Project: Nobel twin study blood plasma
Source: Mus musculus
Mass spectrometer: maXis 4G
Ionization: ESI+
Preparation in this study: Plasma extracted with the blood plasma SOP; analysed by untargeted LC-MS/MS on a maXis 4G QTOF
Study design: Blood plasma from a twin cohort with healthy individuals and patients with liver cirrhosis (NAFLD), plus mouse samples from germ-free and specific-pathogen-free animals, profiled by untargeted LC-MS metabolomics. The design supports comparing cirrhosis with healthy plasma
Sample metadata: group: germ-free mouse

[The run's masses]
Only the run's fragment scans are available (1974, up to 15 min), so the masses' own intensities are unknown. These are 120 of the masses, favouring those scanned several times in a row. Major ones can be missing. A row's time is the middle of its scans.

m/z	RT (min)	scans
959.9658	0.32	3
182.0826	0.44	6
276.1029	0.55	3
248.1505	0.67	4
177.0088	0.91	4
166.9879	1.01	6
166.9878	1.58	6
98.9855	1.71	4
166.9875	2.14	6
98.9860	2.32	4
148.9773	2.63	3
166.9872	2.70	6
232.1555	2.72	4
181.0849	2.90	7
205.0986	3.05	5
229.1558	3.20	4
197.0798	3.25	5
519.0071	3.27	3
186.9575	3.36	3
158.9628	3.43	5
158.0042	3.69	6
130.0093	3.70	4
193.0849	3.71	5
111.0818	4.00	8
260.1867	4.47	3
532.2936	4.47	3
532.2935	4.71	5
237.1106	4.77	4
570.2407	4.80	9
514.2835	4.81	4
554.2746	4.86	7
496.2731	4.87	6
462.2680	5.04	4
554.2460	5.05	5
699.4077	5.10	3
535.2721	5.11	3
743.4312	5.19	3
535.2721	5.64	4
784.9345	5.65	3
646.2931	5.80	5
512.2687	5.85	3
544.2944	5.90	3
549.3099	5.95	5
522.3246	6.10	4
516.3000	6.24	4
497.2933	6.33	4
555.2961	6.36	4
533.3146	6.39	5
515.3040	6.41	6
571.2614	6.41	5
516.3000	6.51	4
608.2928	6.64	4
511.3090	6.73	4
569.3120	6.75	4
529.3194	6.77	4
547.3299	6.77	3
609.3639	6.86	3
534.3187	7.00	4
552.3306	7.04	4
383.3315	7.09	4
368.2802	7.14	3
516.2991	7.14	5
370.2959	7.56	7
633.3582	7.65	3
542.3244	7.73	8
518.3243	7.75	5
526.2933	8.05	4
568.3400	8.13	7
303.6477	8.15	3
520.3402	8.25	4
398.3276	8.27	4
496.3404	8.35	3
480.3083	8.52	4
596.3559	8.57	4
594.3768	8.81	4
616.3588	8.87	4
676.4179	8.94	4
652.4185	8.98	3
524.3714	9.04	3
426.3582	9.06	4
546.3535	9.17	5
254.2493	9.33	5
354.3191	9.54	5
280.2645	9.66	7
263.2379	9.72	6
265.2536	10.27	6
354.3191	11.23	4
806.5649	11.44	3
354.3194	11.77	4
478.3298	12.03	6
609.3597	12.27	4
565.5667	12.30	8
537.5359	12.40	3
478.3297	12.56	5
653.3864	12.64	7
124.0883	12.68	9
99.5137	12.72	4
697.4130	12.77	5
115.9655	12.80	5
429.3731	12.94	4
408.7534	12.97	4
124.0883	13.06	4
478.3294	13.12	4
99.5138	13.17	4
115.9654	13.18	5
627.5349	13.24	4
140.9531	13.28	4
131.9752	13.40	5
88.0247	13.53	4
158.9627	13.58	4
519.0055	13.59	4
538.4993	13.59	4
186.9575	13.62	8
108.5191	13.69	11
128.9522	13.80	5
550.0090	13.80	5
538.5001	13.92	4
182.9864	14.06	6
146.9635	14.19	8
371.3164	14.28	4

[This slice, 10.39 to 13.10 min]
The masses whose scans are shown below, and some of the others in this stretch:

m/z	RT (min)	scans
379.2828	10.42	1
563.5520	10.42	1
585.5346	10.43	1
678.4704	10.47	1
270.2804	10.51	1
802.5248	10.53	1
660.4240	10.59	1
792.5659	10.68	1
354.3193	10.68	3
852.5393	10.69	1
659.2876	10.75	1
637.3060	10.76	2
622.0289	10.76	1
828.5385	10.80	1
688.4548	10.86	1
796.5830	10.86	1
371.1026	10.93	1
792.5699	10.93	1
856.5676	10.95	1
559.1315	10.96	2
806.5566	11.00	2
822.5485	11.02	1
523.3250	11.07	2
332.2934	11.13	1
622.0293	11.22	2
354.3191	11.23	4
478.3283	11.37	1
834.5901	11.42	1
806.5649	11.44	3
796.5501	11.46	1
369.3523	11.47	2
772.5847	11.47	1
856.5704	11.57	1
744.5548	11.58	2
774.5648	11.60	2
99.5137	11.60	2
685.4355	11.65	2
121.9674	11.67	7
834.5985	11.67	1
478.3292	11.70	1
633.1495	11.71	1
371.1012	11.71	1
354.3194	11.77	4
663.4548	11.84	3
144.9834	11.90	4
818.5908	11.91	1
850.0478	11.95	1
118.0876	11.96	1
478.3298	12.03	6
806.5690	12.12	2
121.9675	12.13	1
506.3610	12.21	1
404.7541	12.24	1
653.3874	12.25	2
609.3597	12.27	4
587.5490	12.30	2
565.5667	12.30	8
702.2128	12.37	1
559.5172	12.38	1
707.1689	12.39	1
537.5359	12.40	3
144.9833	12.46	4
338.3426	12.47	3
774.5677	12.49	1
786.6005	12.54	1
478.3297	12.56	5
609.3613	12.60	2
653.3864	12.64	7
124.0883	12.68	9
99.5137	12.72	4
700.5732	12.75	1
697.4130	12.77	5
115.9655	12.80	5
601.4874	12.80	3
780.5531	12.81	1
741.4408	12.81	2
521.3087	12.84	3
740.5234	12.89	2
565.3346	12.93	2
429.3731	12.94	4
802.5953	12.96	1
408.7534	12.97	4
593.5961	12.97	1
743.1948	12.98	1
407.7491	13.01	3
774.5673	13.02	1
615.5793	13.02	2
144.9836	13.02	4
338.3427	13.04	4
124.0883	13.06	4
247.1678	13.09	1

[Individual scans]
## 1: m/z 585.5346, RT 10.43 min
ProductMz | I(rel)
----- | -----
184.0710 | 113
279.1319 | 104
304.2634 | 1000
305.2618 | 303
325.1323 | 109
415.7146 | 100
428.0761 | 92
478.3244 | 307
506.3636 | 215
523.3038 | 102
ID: Best ion formula, uncertain: C36H70N2NaO2+. This ion alone may not settle the call. Confidence 0.79.
Peak assignments: 305.2618: C19H33N2O+ | 304.2634: C18H35NNaO+

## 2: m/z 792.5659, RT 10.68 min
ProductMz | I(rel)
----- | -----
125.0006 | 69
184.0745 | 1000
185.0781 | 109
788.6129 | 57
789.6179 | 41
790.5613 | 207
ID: Likely the lipid PC 34:2;O2 (C42H80NO10P, [M+H]+). What was isolated is the M+2 isotope of that ion. Confidence 0.73.

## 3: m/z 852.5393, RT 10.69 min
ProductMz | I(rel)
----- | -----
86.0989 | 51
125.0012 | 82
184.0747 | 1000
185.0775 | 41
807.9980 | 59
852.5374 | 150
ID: Best ion formula, uncertain: C46H79NO11P+. Confidence 0.81.
Peak assignments: 852.5374: precursor | 184.0747: C5H15NO4P+ | 125.0012: C2H6O4P+

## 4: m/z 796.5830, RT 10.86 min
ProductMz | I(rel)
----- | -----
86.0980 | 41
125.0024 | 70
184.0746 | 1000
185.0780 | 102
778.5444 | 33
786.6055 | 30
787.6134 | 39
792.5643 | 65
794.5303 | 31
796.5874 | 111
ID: Composition C45H83NO8P+; not identified further. Confidence 0.98.
Peak assignments: 796.5874: precursor | 184.0746: C5H15NO4P+

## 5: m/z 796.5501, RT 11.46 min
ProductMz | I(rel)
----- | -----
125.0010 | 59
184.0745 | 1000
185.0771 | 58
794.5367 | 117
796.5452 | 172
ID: Ion C44H79NO9P+, likely [M+H]+ of C44H78NO9P; structure open. Confidence 0.93. Class: Glycerophospholipids.
Peak assignments: 796.5452: precursor | 184.0745: C5H15NO4P+ | 125.0010: C2H6O4P+

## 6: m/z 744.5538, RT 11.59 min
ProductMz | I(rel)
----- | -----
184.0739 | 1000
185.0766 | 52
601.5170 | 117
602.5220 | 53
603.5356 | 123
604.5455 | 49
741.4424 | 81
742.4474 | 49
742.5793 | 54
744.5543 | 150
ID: Composition C41H79NO8P+; not identified further. A better scan would help confirm this. Confidence 0.97.
Peak assignments: 744.5543: precursor | 604.5455: C35H75NO4P+ | 603.5356: C39H71O4+ | 184.0739: C5H15NO4P+

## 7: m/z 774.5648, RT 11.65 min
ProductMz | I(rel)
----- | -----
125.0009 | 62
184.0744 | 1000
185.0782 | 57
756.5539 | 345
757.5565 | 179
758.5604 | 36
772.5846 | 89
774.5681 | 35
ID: Ion C42H81NO9P+, likely [M+H]+ of C42H80NO9P; structure open. Confidence 0.96. Class: Glycerophospholipids.
Peak assignments: 774.5681: precursor | 756.5539: C42H79NO8P+ (loss of H2O) | 184.0744: C5H15NO4P+ | 125.0009: C2H6O4P+

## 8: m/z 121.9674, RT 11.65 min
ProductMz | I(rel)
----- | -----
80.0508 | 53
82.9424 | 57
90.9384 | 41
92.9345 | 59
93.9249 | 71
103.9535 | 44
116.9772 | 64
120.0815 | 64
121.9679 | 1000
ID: Reads as inorganic or metal-containing ion. Confidence 0.65.

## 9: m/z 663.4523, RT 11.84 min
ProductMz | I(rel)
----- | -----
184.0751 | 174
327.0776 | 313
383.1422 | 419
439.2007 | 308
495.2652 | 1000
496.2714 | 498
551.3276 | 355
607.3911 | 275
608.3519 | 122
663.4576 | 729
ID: Composition C42H64O4P+; not identified further.

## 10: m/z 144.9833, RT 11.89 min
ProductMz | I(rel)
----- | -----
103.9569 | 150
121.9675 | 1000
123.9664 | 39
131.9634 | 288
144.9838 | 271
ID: Probably not a sample metabolite as such: chromium adduct ion, CrC2H7NO3+. A better scan would help confirm this. Confidence 0.78.

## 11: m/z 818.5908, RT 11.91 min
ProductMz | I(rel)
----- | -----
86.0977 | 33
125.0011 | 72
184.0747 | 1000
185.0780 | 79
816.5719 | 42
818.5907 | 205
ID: Likely the lipid PC 36:2;O2 (C44H84NO10P, [M+H]+). Confidence 0.81.
Peak assignments: 818.5907: precursor | 184.0747: C5H15NO4P+ | 125.0011: C2H6O4P+

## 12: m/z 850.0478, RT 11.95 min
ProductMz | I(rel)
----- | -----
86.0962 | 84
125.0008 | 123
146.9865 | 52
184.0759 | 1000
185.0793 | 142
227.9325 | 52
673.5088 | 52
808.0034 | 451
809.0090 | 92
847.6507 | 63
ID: Losses from the precursor: C3H6 to 808.0034. By mass alone: 86.0962 C5H12N+.

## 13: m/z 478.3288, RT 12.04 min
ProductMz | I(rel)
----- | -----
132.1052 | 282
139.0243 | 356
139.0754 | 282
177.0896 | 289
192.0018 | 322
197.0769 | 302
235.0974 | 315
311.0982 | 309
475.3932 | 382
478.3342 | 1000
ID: Best ion formula, uncertain: C24H49NO6P+. A better scan would help confirm this.

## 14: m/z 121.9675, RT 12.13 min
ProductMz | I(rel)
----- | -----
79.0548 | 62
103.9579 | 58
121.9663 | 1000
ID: Reads as inorganic or metal-containing ion. A better scan would help confirm this. Confidence 0.67.

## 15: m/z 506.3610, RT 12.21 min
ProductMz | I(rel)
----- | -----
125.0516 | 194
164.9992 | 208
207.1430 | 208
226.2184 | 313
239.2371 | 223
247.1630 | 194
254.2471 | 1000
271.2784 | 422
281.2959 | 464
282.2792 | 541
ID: Best ion formula, uncertain: C26H53NO6P+. A better scan would help confirm this.

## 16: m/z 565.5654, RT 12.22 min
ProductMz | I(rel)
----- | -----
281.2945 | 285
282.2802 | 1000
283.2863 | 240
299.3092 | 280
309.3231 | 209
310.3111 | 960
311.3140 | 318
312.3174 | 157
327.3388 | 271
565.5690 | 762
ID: Tentatively N-[2-(hexadecanoylamino)ethyl]octadecanamide, CCCCCCCCCCCCCCCCCC(=O)NCCNC(=O)CCCCCCCCCCCCCCC or a related isomer (C36H72N2O2, [M+H]+). A better scan would help confirm this. Confidence 0.69.
Peak assignments: 565.5690: precursor | 327.3388: C20H43N2O+ | 310.3111: C20H40NO+ | 299.3092: C18H39N2O+ | 282.2802: C18H36NO+

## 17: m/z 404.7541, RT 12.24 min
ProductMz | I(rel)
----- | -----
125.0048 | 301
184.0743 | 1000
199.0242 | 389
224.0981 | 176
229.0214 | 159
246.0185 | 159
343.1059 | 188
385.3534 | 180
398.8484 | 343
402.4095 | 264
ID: No annotation.

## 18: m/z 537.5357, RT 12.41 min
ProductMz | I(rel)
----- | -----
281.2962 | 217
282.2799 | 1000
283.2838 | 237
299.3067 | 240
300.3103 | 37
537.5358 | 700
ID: Tentatively N-[2-(hexadecanoylamino)ethyl]hexadecanamide, CCCCCCCCCCCCCCCC(=O)NCCNC(=O)CCCCCCCCCCCCCCC or a related isomer (C34H68N2O2, [M+H]+). Confidence 0.68. Class: Fatty Acyls.
Peak assignments: 537.5358: precursor | 299.3067: C18H39N2O+ | 282.2799: C18H36NO+ | 281.2962: C18H37N2+

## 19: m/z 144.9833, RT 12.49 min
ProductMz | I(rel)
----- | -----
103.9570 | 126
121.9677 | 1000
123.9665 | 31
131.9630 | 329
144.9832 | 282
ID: Best ion formula, uncertain: C5H2N2NaS+. A better scan would help confirm this. Much of the strong signal is not assigned to this ion.

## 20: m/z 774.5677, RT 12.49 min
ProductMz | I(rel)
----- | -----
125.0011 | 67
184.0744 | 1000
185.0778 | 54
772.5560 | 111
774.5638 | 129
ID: Ion C42H81NO9P+, likely [M+H]+ of C42H80NO9P; structure open. Confidence 0.95.
Peak assignments: 774.5638: precursor | 184.0744: C5H15NO4P+ | 125.0011: C2H6O4P+

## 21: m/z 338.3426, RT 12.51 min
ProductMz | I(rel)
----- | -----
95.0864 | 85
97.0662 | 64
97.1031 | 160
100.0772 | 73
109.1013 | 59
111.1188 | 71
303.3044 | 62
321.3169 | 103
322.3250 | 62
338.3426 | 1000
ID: Composition C22H44NO+; not identified further.

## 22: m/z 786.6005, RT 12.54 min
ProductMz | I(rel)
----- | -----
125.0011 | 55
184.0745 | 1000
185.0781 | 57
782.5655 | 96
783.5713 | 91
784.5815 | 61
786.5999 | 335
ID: Composition C44H85NO8P+; not identified further. Confidence 1.00.
Peak assignments: 786.5999: precursor | 184.0745: C5H15NO4P+ | 125.0011: C2H6O4P+

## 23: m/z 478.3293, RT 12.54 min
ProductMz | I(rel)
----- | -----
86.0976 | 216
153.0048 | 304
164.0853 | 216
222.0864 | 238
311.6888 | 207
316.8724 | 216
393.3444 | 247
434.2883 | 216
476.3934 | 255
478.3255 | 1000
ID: Best ion formula, uncertain: C24H49NO6P+.

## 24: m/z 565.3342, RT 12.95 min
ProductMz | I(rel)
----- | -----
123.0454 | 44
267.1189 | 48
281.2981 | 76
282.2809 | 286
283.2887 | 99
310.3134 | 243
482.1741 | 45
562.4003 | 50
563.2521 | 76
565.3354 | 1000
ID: By mass alone: 123.0454 C7H7O2+.

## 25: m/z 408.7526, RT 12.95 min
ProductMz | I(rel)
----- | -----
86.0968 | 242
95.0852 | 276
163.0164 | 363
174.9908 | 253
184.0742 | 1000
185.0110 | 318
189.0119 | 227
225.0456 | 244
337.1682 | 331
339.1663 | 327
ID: By mass alone: 95.0852 C7H11+, 86.0968 C5H12N+.

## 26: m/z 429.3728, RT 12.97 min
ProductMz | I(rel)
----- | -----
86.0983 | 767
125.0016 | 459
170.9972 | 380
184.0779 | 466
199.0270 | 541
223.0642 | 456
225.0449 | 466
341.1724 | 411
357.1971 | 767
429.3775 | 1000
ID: Unknown.

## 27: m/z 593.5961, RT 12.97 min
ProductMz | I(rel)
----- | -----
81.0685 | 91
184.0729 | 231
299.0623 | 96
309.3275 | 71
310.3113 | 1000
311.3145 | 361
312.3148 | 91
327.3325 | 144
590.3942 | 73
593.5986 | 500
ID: Tentatively CCCCCCCCCCCCCCCCCC(=O)NCCNC(=O)CCCCCCCCCCCCCCCCC or a related isomer (C38H76N2O2, [M+H]+). Confidence 0.68.
Peak assignments: 593.5986: precursor | 310.3113: C20H40NO+ | 309.3275: C20H41N2+

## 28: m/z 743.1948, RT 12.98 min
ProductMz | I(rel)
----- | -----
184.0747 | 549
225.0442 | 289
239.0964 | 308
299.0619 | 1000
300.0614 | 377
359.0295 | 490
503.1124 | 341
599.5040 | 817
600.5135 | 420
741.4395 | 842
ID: Reads as siloxane background ion. Confidence 0.95.

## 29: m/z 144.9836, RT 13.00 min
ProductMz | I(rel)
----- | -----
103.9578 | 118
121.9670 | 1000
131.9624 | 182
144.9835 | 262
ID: Best ion formula, uncertain: C5H2N2NaS+. A better scan would help confirm this. Much of the strong signal is not assigned to this ion.

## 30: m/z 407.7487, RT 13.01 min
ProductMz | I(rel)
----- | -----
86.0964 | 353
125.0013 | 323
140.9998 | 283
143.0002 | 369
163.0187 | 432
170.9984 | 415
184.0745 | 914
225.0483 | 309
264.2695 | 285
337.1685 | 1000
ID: By mass alone: 86.0964 C5H12N+.

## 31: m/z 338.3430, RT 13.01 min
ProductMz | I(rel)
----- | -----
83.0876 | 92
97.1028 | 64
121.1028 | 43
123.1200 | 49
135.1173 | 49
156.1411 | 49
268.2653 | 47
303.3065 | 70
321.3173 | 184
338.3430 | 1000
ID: Likely the lipid FA 22:1 amide (C22H43NO, [M+H]+).

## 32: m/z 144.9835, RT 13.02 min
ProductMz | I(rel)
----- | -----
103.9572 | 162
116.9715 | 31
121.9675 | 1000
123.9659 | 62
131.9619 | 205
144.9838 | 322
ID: Best ion formula, uncertain: C5H2N2NaS+. A better scan would help confirm this. Much of the strong signal is not assigned to this ion.

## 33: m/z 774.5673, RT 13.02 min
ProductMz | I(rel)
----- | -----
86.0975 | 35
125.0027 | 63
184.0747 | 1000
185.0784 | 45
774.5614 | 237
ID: Ion C42H81NO9P+, likely [M+H]+ of C42H80NO9P; structure open. Confidence 0.84.
Peak assignments: 774.5614: precursor | 184.0747: C5H15NO4P+

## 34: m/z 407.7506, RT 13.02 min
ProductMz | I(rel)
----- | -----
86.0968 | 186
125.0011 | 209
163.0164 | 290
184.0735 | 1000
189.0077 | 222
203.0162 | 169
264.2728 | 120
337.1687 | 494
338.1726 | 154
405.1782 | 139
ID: By mass alone: 86.0968 C5H12N+.

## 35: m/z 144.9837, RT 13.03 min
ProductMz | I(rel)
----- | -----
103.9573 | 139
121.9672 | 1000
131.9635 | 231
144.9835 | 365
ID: Reads as inorganic or metal-containing ion. Confidence 0.80.

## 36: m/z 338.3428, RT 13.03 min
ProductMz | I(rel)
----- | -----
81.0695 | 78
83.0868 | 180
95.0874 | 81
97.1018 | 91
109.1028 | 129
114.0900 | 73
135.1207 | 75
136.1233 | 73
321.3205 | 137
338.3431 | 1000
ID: Composition C22H44NO+; not identified further.

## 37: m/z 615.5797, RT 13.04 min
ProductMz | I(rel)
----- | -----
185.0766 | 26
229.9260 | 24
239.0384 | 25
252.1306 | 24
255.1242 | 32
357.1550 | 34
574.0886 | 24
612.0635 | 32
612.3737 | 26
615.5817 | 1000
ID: Comes out with scan 27, and together they fit one molecule, C38H76N2O2, as [M+H]+ there and [M+Na]+ here. The ion is then C38H76N2NaO2+.

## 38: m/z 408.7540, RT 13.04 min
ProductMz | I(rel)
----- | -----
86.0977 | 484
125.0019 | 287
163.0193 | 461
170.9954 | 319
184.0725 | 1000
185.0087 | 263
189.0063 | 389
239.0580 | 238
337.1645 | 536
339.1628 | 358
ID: By mass alone: 86.0977 C5H12N+.

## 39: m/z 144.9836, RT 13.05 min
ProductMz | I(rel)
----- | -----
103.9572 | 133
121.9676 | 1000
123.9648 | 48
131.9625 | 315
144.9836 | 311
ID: Best ion formula, uncertain: C5H2N2NaS+. A better scan would help confirm this. Much of the strong signal is not assigned to this ion.

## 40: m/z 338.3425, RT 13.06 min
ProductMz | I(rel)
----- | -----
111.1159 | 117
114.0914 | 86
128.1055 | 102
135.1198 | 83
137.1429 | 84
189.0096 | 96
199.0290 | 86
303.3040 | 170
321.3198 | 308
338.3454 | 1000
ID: Best ion formula, uncertain: C22H44NO+.

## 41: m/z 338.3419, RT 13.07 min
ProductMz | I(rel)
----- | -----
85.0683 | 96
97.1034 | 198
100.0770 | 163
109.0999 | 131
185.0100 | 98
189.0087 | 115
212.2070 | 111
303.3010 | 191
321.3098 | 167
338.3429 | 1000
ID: Composition C22H44NO+; not identified further. A better scan would help confirm this.

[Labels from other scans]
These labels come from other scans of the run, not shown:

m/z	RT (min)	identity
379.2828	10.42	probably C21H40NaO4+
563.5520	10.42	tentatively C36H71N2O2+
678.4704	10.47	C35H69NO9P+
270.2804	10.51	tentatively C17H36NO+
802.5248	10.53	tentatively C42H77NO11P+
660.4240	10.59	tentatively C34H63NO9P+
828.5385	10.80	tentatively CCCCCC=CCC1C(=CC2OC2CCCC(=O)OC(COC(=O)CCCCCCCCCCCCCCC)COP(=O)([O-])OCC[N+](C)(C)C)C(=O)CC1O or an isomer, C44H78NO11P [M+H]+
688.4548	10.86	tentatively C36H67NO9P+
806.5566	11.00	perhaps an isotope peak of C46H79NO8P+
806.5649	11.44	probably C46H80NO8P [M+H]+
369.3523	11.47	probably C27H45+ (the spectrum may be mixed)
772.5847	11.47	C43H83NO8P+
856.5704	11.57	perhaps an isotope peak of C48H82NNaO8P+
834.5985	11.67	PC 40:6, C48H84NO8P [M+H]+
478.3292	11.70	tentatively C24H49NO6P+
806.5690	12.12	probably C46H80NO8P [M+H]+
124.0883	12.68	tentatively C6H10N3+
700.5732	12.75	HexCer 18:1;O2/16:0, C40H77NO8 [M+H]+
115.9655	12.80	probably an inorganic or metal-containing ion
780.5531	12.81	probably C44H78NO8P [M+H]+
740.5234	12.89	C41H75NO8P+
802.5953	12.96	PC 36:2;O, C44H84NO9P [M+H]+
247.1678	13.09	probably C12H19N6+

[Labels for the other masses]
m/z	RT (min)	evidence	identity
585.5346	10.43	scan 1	tentatively C36H70N2NaO2+
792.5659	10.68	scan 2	perhaps an isotope peak of C42H81NO10P+
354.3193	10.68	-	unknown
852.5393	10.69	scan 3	tentatively C46H79NO11P+
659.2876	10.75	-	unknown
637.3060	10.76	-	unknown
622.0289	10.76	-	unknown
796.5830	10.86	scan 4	C45H83NO8P+
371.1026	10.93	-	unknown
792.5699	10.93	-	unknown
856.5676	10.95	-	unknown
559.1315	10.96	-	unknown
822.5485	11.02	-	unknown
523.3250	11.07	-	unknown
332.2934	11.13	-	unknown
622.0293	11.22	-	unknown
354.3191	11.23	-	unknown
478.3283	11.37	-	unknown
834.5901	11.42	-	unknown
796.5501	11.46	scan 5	probably C44H78NO9P [M+H]+
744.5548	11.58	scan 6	probably C41H79NO8P+
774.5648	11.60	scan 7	probably C42H80NO9P [M+H]+
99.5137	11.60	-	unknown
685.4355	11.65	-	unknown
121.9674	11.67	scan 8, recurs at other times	probably an inorganic or metal-containing ion (perhaps background, or a peak's tail)
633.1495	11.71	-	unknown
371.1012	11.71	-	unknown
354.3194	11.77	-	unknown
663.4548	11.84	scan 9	probably C42H64O4P+
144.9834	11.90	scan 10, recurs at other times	probably a chromium adduct ion (perhaps background, or a peak's tail)
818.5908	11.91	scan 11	likely PC 36:2;O2, C44H84NO10P [M+H]+
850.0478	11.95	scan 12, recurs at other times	unknown (perhaps background, or a peak's tail)
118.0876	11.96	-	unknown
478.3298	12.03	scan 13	tentatively C24H49NO6P+
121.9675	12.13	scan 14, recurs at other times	probably an inorganic or metal-containing ion (perhaps background, or a peak's tail)
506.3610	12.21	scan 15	tentatively C26H53NO6P+
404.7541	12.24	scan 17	unknown
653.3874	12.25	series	likely an ethoxylated polymer, one of a series 44.026 Da apart in neutral mass
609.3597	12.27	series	likely an ethoxylated polymer, one of a series 44.026 Da apart in neutral mass
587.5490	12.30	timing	probably [M+Na]+ of the molecule that gives 565.5667 (tentatively N-[2-(hexadecanoylamino)ethyl]octadecanamide or an isomer), usually a lab contaminant
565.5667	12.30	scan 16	tentatively N-[2-(hexadecanoylamino)ethyl]octadecanamide or an isomer, C36H72N2O2 [M+H]+, usually a lab contaminant
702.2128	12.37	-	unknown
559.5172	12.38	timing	probably [M+Na]+ of the molecule that gives 537.5359 (tentatively N-[2-(hexadecanoylamino)ethyl]hexadecanamide or an isomer), usually a lab contaminant
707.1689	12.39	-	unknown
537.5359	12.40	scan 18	tentatively N-[2-(hexadecanoylamino)ethyl]hexadecanamide or an isomer, C34H68N2O2 [M+H]+, usually a lab contaminant
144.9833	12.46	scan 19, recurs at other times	tentatively C5H2N2NaS+ (the spectrum may be mixed) (perhaps background, or a peak's tail)
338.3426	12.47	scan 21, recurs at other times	probably C22H44NO+ (perhaps background, or a peak's tail)
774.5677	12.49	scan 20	probably C42H80NO9P [M+H]+
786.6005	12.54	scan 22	C44H85NO8P+
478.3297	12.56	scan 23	tentatively C24H49NO6P+
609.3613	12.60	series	likely an ethoxylated polymer, one of a series 44.026 Da apart in neutral mass
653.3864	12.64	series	likely an ethoxylated polymer, one of a series 44.026 Da apart in neutral mass
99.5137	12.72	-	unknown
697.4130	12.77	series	likely an ethoxylated polymer, one of a series 44.026 Da apart in neutral mass
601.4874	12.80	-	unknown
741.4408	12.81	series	likely an ethoxylated polymer, one of a series 44.026 Da apart in neutral mass
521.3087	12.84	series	likely an ethoxylated polymer, one of a series 44.026 Da apart in neutral mass
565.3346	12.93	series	likely an ethoxylated polymer, one of a series 44.026 Da apart in neutral mass
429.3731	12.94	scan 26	unknown
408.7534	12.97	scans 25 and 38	unknown
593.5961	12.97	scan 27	tentatively CCCCCCCCCCCCCCCCCC(=O)NCCNC(=O)CCCCCCCCCCCCCCCCC or an isomer, C38H76N2O2 [M+H]+, usually a lab contaminant
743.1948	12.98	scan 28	probably a siloxane background ion
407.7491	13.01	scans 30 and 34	unknown
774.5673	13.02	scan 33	probably C42H80NO9P [M+H]+
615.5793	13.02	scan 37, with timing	probably [M+Na]+ of the molecule that gives 593.5961 (C38H76N2O2), usually a lab contaminant
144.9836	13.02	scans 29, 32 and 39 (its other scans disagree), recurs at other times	tentatively C5H2N2NaS+ (the spectrum may be mixed) (perhaps background, or a peak's tail)
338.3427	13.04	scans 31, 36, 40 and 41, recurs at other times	likely FA 22:1 amide, C22H43NO [M+H]+, usually a lab contaminant (perhaps background, or a peak's tail)
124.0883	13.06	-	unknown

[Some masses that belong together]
- At 12.30 min, 2 masses probably come from one molecule, tentatively N-[2-(hexadecanoylamino)ethyl]octadecanamide or an isomer (C36H72N2O2), usually a lab contaminant: 565.5667 [M+H]+ and 587.5490 [M+Na]+.
- At 12.40 min, 2 masses probably come from one molecule, tentatively N-[2-(hexadecanoylamino)ethyl]hexadecanamide or an isomer (C34H68N2O2), usually a lab contaminant: 537.5359 [M+H]+ and 559.5172 [M+Na]+.
- At 12.97 min, 2 masses probably come from one molecule, tentatively CCCCCCCCCCCCCCCCCC(=O)NCCNC(=O)CCCCCCCCCCCCCCCCC or an isomer (C38H76N2O2), usually a lab contaminant: 593.5961 [M+H]+ and 615.5793 [M+Na]+.